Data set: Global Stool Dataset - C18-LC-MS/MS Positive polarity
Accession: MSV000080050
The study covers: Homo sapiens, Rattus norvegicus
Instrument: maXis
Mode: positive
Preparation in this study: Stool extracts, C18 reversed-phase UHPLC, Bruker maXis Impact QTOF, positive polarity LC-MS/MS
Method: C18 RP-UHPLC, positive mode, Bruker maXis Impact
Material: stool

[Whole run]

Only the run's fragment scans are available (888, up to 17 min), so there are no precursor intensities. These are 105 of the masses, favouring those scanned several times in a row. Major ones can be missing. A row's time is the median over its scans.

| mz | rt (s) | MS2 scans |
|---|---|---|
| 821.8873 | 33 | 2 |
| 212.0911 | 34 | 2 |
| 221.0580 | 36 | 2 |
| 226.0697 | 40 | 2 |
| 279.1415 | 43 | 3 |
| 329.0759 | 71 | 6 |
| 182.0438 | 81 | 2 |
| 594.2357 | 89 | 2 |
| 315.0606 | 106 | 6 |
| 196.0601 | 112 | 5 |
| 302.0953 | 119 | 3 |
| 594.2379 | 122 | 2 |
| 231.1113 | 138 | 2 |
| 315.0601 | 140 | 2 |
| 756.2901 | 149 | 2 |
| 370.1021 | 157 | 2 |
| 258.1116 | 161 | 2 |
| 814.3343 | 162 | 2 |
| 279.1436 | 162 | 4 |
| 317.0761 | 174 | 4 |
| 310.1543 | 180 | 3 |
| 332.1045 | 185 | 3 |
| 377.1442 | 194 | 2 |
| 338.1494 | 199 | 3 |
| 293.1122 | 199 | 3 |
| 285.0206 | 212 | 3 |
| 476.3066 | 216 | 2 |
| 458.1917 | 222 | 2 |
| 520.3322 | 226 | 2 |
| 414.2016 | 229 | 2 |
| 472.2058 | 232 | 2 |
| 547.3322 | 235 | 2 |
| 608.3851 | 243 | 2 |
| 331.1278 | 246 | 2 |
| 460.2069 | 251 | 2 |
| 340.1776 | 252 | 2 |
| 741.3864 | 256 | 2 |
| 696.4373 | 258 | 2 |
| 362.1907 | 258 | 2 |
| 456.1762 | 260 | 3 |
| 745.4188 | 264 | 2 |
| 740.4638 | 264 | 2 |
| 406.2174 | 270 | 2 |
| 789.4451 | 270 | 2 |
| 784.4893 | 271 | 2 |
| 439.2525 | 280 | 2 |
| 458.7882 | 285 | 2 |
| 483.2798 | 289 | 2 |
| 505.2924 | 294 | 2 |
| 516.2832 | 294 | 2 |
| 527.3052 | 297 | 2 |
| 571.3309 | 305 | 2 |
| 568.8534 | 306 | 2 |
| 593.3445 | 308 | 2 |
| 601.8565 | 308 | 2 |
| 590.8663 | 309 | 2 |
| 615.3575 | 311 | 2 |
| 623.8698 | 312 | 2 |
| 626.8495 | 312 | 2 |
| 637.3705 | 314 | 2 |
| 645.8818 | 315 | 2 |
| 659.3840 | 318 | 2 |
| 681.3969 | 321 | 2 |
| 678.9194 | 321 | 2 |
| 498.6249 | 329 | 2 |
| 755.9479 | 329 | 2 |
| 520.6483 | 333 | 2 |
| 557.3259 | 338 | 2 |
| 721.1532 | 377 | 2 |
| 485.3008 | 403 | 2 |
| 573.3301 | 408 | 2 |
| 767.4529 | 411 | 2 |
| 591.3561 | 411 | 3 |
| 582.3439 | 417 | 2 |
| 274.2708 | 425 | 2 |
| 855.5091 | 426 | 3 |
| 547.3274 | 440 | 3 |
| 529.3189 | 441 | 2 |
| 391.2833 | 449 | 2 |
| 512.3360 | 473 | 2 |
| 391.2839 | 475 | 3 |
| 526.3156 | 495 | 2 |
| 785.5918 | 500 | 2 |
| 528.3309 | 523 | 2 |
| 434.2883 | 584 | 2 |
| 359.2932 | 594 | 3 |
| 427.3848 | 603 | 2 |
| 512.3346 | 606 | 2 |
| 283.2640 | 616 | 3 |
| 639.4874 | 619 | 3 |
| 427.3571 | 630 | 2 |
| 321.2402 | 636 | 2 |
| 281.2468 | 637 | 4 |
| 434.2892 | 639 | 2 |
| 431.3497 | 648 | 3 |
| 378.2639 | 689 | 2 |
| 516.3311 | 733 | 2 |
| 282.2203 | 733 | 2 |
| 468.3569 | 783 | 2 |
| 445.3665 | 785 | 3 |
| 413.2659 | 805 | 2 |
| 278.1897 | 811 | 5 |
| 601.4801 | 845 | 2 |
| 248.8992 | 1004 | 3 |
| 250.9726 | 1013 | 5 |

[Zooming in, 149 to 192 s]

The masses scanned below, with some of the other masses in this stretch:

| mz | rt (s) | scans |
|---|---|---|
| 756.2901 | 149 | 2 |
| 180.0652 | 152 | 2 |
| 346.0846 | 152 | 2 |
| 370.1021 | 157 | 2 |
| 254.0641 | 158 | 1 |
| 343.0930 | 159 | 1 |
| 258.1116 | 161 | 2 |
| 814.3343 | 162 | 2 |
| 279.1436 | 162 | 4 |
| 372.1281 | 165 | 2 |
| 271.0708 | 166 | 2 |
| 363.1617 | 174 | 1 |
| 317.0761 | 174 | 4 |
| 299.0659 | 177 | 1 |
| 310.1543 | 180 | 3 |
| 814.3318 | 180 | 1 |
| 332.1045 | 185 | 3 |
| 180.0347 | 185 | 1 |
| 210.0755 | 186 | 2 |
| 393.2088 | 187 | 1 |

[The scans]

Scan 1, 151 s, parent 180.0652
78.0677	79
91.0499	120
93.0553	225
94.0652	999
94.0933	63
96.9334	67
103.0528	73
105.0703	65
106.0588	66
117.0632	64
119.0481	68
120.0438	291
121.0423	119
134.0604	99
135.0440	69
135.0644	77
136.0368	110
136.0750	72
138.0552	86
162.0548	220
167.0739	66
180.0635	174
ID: Tentatively 4-Acetamidobenzoic acid, CC(=O)Nc1ccc(C(=O)O)cc1 (C9H9NO3, [M+H]+).
Annotated peaks: 94.0652 = C6H8N+ | 103.0528 = C8H7+ | 105.0703 = C8H9+ | 119.0481 = C8H7O+ | 120.0438 = C7H6NO+ | 134.0604 = C8H8NO+ | 135.0440 = C8H7O2+ | 136.0750 = C8H10NO+ | 138.0552 = C7H8NO2+ | 162.0548 = C9H8NO2+ | 180.0635 = C9H10NO3+ (precursor)
Candidates for C9H9NO3 [M+H]+, with the chance of each: 4-Acetamidobenzoic acid, CC(=O)Nc1ccc(C(=O)O)cc1 56% | something else 44%

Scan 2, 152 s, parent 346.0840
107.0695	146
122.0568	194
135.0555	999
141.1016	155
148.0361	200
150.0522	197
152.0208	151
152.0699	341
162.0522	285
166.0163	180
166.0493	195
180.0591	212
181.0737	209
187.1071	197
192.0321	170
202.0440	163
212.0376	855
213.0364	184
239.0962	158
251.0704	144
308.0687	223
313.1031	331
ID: Ion C16H16N3O4S+, likely [M+H]+ of C16H15N3O4S; structure open. A better scan would help confirm this.
Annotated peaks: 135.0555 = C7H7N2O+ | 152.0699 = C8H10NO2+ | 166.0163 = C4H8NO4S+ | 166.0493 = C8H8NO3+ | 180.0591 = C8H10N3S+ | 181.0737 = C12H9N2+ | 192.0321 = C6H10NO4S+ | 212.0376 = C9H10NO3S+ | 213.0364 = C13H9OS+ | 308.0687 = C13H14N3O4S+

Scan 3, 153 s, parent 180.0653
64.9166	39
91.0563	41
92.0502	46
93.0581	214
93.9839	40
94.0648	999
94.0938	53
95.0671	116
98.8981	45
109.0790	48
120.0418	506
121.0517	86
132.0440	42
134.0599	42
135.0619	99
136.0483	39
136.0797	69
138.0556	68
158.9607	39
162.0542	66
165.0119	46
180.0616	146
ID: Tentatively 4-Acetamidobenzoic acid, CC(=O)Nc1ccc(C(=O)O)cc1 (C9H9NO3, [M+H]+). A better scan would help confirm this.
Annotated peaks: 92.0502 = C6H6N+ | 94.0648 = C6H8N+ | 132.0440 = C8H6NO+ | 134.0599 = C8H8NO+ | 138.0556 = C7H8NO2+ | 162.0542 = C9H8NO2+
Candidates for C9H9NO3 [M+H]+, with the chance of each: 4-Acetamidobenzoic acid, CC(=O)Nc1ccc(C(=O)O)cc1 52% | something else 48%

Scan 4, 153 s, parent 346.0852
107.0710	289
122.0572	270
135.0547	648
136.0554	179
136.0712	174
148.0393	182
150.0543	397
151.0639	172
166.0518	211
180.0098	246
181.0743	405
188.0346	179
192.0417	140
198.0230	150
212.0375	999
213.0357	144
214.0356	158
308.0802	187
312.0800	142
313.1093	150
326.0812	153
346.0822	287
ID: Ion C16H16N3O4S+, likely [M+H]+ of C16H15N3O4S; structure open.
Annotated peaks: 135.0547 = C7H7N2O+ | 148.0393 = C8H6NO2+ | 150.0543 = C8H8NO2+ | 180.0098 = C8H6NO2S+ | 181.0743 = C12H9N2+ | 188.0346 = C10H6NO3+ | 192.0417 = C5H10N3O3S+ | 212.0375 = C9H10NO3S+ | 213.0357 = C13H9OS+ | 346.0822 = C16H16N3O4S+ (precursor)
Candidates for C16H15N3O4S [M+H]+, with the chance of each: COc1ccc2nc(SCc3[nH]cc(C(=O)O)c(=O)c3C)[nH]c2c1 (in silico) 9% | COc1ccc2nc(S(=O)Cc3ncc(C)cc3C(=O)O)[nH]c2c1 (in silico) 4% | something else 87%

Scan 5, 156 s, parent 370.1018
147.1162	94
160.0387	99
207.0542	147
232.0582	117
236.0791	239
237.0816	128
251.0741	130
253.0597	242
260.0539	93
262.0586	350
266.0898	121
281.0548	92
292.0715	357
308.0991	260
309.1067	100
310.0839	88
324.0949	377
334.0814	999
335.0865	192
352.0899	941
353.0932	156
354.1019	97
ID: Best ion formula, uncertain: C18H16N3O6+.
Annotated peaks: 160.0387 = C9H6NO2+ | 207.0542 = C13H7N2O+ | 232.0582 = C12H10NO4+ | 236.0791 = C14H10N3O+ | 253.0597 = C14H9N2O3+ | 260.0539 = C13H10NO5+ | 262.0586 = C15H8N3O2+ | 266.0898 = C15H12N3O2+ | 281.0548 = C15H9N2O4+ | 292.0715 = C16H10N3O3+ | 324.0949 = C17H14N3O4+ | 334.0814 = C18H12N3O4+ | 352.0899 = C18H14N3O5+

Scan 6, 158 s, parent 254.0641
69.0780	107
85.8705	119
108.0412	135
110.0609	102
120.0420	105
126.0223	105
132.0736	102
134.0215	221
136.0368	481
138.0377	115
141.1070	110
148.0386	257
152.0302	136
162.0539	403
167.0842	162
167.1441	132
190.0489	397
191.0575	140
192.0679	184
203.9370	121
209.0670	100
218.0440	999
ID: Tentatively 5-(3-carboxypropanoylamino)-2-hydroxybenzoic acid, O=C(O)CCC(=O)Nc1ccc(O)c(C(=O)O)c1 (C11H11NO6, [M+H]+). A better scan would help confirm this.
Annotated peaks: 138.0377 = C3H8NO5+ | 148.0386 = C8H6NO2+ | 162.0539 = C9H8NO2+ | 190.0489 = C10H8NO3+ | 218.0440 = C11H8NO4+
Candidates for C11H11NO6 [M+H]+, with the chance of each: 5-(3-carboxypropanoylamino)-2-hydroxybenzoic acid, O=C(O)CCC(=O)Nc1ccc(O)c(C(=O)O)c1 52% | something else 48%

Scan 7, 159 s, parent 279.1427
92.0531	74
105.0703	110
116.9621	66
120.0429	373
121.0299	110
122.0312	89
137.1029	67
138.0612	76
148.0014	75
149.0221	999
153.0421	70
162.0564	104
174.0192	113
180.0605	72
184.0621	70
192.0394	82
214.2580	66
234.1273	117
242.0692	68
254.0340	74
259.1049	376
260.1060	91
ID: Low-mass fragments fit 105.0703 C8H9+. No confident formula. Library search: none.

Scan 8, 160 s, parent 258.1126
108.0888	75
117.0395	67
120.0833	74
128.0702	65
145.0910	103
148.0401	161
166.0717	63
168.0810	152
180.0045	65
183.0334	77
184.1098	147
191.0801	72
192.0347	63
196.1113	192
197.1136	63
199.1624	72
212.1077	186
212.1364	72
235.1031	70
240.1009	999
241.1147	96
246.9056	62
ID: Ion C15H16NO3+, likely [M+H]+ of C15H15NO3; structure open.
Annotated peaks: 128.0702 = C6H10NO2+ | 168.0810 = C12H10N+ | 184.1098 = C13H14N+ | 196.1113 = C14H14N+ | 212.1077 = C14H14NO+ | 240.1009 = C15H14NO2+

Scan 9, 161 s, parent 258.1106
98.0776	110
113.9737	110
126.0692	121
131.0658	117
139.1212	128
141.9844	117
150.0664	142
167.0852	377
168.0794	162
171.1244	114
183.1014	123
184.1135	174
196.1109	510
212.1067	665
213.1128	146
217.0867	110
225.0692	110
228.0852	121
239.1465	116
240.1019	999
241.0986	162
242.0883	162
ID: Best ion formula, uncertain: C15H16NO3+.
Annotated peaks: 167.0852 = C13H11+ | 168.0794 = C12H10N+ | 196.1109 = C14H14N+ | 212.1067 = C14H14NO+ | 217.0867 = C13H13O3+ | 240.1019 = C15H14NO2+

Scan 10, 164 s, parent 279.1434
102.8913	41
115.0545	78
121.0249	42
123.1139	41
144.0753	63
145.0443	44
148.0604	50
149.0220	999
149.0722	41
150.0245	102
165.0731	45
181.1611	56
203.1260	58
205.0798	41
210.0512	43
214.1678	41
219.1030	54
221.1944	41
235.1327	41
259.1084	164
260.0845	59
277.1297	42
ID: Low-mass fragments fit 144.0753 C5H10N3O2+, 115.0545 C9H7+. No confident formula. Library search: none.

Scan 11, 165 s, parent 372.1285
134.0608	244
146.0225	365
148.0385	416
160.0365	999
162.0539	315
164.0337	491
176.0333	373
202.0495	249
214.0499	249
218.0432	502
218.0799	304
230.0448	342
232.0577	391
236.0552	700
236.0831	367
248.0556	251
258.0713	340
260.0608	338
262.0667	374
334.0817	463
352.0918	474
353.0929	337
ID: Reads as metal adduct ion.

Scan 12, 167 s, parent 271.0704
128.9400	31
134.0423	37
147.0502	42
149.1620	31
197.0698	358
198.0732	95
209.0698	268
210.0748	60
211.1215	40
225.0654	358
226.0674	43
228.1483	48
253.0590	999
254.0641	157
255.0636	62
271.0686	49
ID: Mass differences fit H2O to 253.0590, CH2O2 to 225.0654, C2H2O3 to 197.0698. Candidate ion formulas, none certain: C14H11N2O4+, score 0.95. If right, neutral C14H10N2O4, [M+H]+. Under C14H11N2O4+: assigned product ions: 253.0590 C14H9N2O3+, 225.0654 C13H9N2O2+, 209.0698 C13H9N2O+, 197.0698 C12H9N2O+. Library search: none.

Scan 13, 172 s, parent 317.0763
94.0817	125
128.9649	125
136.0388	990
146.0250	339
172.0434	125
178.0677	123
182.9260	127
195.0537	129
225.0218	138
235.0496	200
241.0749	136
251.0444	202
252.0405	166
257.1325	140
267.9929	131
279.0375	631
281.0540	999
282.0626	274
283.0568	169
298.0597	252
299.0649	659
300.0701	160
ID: Mass differences fit H2O to 299.0649, 2 H2O to 281.0540. Candidate ion formulas, none certain: C16H14FN2O2S+, score 0.10. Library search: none.

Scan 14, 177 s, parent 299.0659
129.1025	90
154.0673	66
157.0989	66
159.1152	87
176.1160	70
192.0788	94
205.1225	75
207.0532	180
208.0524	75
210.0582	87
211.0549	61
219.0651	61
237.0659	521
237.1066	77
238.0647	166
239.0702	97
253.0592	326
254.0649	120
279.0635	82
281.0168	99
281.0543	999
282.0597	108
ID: Ion C15H11N2O5+, likely [M+H]+ of C15H10N2O5; structure open.
Annotated peaks: 192.0788 = C14H10N+ | 207.0532 = C13H7N2O+ | 237.0659 = C14H9N2O2+ | 253.0592 = C14H9N2O3+ | 281.0543 = C15H9N2O4+

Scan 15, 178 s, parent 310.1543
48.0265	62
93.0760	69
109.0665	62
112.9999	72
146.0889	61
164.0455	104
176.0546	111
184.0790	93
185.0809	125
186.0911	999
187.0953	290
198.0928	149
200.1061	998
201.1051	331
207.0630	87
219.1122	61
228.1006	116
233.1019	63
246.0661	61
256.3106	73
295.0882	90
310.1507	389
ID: Ion C18H20N3O2+, likely [M+H]+ of C18H19N3O2; structure open.
Annotated peaks: 164.0455 = C7H6N3O2+ | 186.0911 = C12H12NO+ | 200.1061 = C13H14NO+ | 219.1122 = C12H15N2O2+ | 228.1006 = C14H14NO2+ | 310.1507 = C18H20N3O2+ (precursor)
Candidates for C18H19N3O2 [M+H]+, with the chance of each: Cc1nccn1CC1CCc2c(c3cccc(O)c3n2C)C1=O 22% | Cc1nccn1CC1CCc2c(c3ccc(O)cc3n2C)C1=O 17% | Cc1nccn1CC1CCc2c(c3cc(O)ccc3n2C)C1=O 17% | something else 44%

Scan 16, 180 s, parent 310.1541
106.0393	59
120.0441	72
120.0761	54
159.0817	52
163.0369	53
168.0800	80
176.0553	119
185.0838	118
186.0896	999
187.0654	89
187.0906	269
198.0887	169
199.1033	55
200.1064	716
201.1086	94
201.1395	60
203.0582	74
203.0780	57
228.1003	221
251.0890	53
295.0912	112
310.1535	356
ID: Ion C18H20N3O2+, likely [M+H]+ of C18H19N3O2; structure open. Class: Indoles and derivatives.
Annotated peaks: 106.0393 = C5H4N3+ | 120.0441 = C7H6NO+ | 120.0761 = C3H10N3O2+ | 168.0800 = C12H10N+ | 186.0896 = C12H12NO+ | 198.0887 = C13H12NO+ | 200.1064 = C13H14NO+ | 228.1003 = C14H14NO2+ | 310.1535 = C18H20N3O2+ (precursor)
Candidates for C18H19N3O2 [M+H]+, with the chance of each: Cc1nccn1CC1CCc2c(c3cccc(O)c3n2C)C1=O 27% | Cc1nccn1CC1CCc2c(c3ccc(O)cc3n2C)C1=O 13% | Cc1nccn1CC1CCc2c(c3cc(O)ccc3n2C)C1=O 10% | something else 50%

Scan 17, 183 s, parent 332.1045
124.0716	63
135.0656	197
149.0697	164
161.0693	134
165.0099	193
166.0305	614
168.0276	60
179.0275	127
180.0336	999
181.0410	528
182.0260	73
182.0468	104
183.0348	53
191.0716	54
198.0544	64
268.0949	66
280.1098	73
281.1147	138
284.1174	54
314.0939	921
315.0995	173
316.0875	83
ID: Ion C16H18N3O3S+, likely [M+H]+ of C16H17N3O3S; structure open.
Annotated peaks: 149.0697 = C8H9N2O+ | 161.0693 = C9H9N2O+ | 165.0099 = C7H5N2OS+ | 166.0305 = C8H8NOS+ | 179.0275 = C8H7N2OS+ | 181.0410 = C8H9N2OS+ | 182.0260 = C8H8NO2S+ | 198.0544 = C12H8NO2+ | 268.0949 = C16H14NO3+ | 314.0939 = C16H16N3O2S+
Candidates for C16H17N3O3S [M+H]+, with the chance of each: COc1ccc2nc(SCc3[nH]cc(C)c(=O)c3CO)[nH]c2c1 (in silico) 16% | COc1ccc2nc(S(=O)Cc3[nH]cc(C)c(=O)c3C)[nH]c2c1 5% | something else 79%

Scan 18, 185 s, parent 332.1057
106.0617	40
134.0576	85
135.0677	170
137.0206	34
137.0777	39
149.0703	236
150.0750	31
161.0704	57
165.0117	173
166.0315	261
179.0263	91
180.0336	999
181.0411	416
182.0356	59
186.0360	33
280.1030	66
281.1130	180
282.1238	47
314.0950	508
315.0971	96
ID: Ion C16H18N3O3S+, likely [M+H]+ of C16H17N3O3S; structure open.
Annotated peaks: 149.0703 = C8H9N2O+ | 161.0704 = C9H9N2O+ | 165.0117 = C7H5N2OS+ | 166.0315 = C8H8NOS+ | 179.0263 = C8H7N2OS+ | 181.0411 = C8H9N2OS+ | 282.1238 = C16H16N3O2+ | 314.0950 = C16H16N3O2S+
Candidates for C16H17N3O3S [M+H]+, with the chance of each: COc1ccc2nc(SCc3[nH]cc(C)c(=O)c3CO)[nH]c2c1 (in silico) 16% | COc1ccc2nc(S(=O)Cc3[nH]cc(C)c(=O)c3C)[nH]c2c1 5% | something else 79%

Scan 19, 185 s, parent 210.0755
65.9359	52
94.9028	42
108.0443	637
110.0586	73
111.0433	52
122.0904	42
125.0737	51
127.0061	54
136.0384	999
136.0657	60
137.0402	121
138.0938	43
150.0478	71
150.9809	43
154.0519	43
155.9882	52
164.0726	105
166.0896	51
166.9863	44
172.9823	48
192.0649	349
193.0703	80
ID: Ion C10H12NO4+, likely [M+H]+ of C10H11NO4; structure open. A better scan would help confirm this.
Annotated peaks: 108.0443 = C6H6NO+ | 110.0586 = C6H8NO+ | 111.0433 = C6H7O2+ | 136.0384 = C7H6NO2+ | 192.0649 = C10H10NO3+
Candidates for C10H11NO4 [M+H]+, with the chance of each: 2-hydroxy-5-(propanoylamino)benzoic acid, CCC(=O)Nc1ccc(O)c(C(=O)O)c1 19% | something else 81%

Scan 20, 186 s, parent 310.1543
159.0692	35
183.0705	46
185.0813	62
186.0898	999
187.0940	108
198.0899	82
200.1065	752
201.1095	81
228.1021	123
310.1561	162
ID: Ion C18H20N3O2+, likely [M+H]+ of C18H19N3O2; structure open.
Annotated peaks: 186.0898 = C12H12NO+ | 198.0899 = C13H12NO+ | 200.1065 = C13H14NO+ | 228.1021 = C14H14NO2+ | 310.1561 = C18H20N3O2+ (precursor)
Candidates for C18H19N3O2 [M+H]+, with the chance of each: Cc1nccn1CC1CCc2c(c3cccc(O)c3n2C)C1=O 27% | Cc1nccn1CC1CCc2c(c3ccc(O)cc3n2C)C1=O 13% | Cc1nccn1CC1CCc2c(c3cc(O)ccc3n2C)C1=O 10% | something else 50%

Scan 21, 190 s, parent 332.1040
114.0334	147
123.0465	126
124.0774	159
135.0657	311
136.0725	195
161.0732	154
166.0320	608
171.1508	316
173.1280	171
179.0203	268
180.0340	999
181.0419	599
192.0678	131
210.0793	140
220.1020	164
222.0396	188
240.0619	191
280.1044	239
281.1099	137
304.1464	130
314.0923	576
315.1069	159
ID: Best ion formula, uncertain: C16H18N3O3S+. A better scan would help confirm this.
Annotated peaks: 123.0465 = C4H11O2S+ | 161.0732 = C6H13N2OS+ | 166.0320 = C8H8NOS+ | 181.0419 = C8H9N2OS+ | 280.1044 = C16H14N3O2+ | 314.0923 = C16H16N3O2S+

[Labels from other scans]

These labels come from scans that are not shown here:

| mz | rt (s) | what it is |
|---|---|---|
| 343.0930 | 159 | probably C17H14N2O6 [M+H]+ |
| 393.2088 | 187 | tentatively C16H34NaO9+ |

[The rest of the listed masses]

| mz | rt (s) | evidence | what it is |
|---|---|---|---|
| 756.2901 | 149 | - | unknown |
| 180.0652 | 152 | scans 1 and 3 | tentatively 4-Acetamidobenzoic acid, C9H9NO3 [M+H]+ |
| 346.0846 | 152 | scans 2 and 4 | probably C16H15N3O4S [M+H]+ |
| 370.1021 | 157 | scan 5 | tentatively C18H16N3O6+ |
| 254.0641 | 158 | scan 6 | tentatively 5-(3-carboxypropanoylamino)-2-hydroxybenzoic acid, C11H11NO6 [M+H]+ |
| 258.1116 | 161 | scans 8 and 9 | probably C15H15NO3 [M+H]+ |
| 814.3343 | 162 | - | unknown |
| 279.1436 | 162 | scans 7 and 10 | unknown |
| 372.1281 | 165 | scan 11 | probably a metal adduct ion |
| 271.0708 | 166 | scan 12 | unknown |
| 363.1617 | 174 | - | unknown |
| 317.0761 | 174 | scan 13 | unknown |
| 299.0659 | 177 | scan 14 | probably C15H10N2O5 [M+H]+ |
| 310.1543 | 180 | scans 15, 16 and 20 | probably C18H19N3O2 [M+H]+ |
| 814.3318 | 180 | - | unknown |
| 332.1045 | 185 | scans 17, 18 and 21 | probably C16H17N3O3S [M+H]+ |
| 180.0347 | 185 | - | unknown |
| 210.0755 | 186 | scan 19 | probably C10H11NO4 [M+H]+ |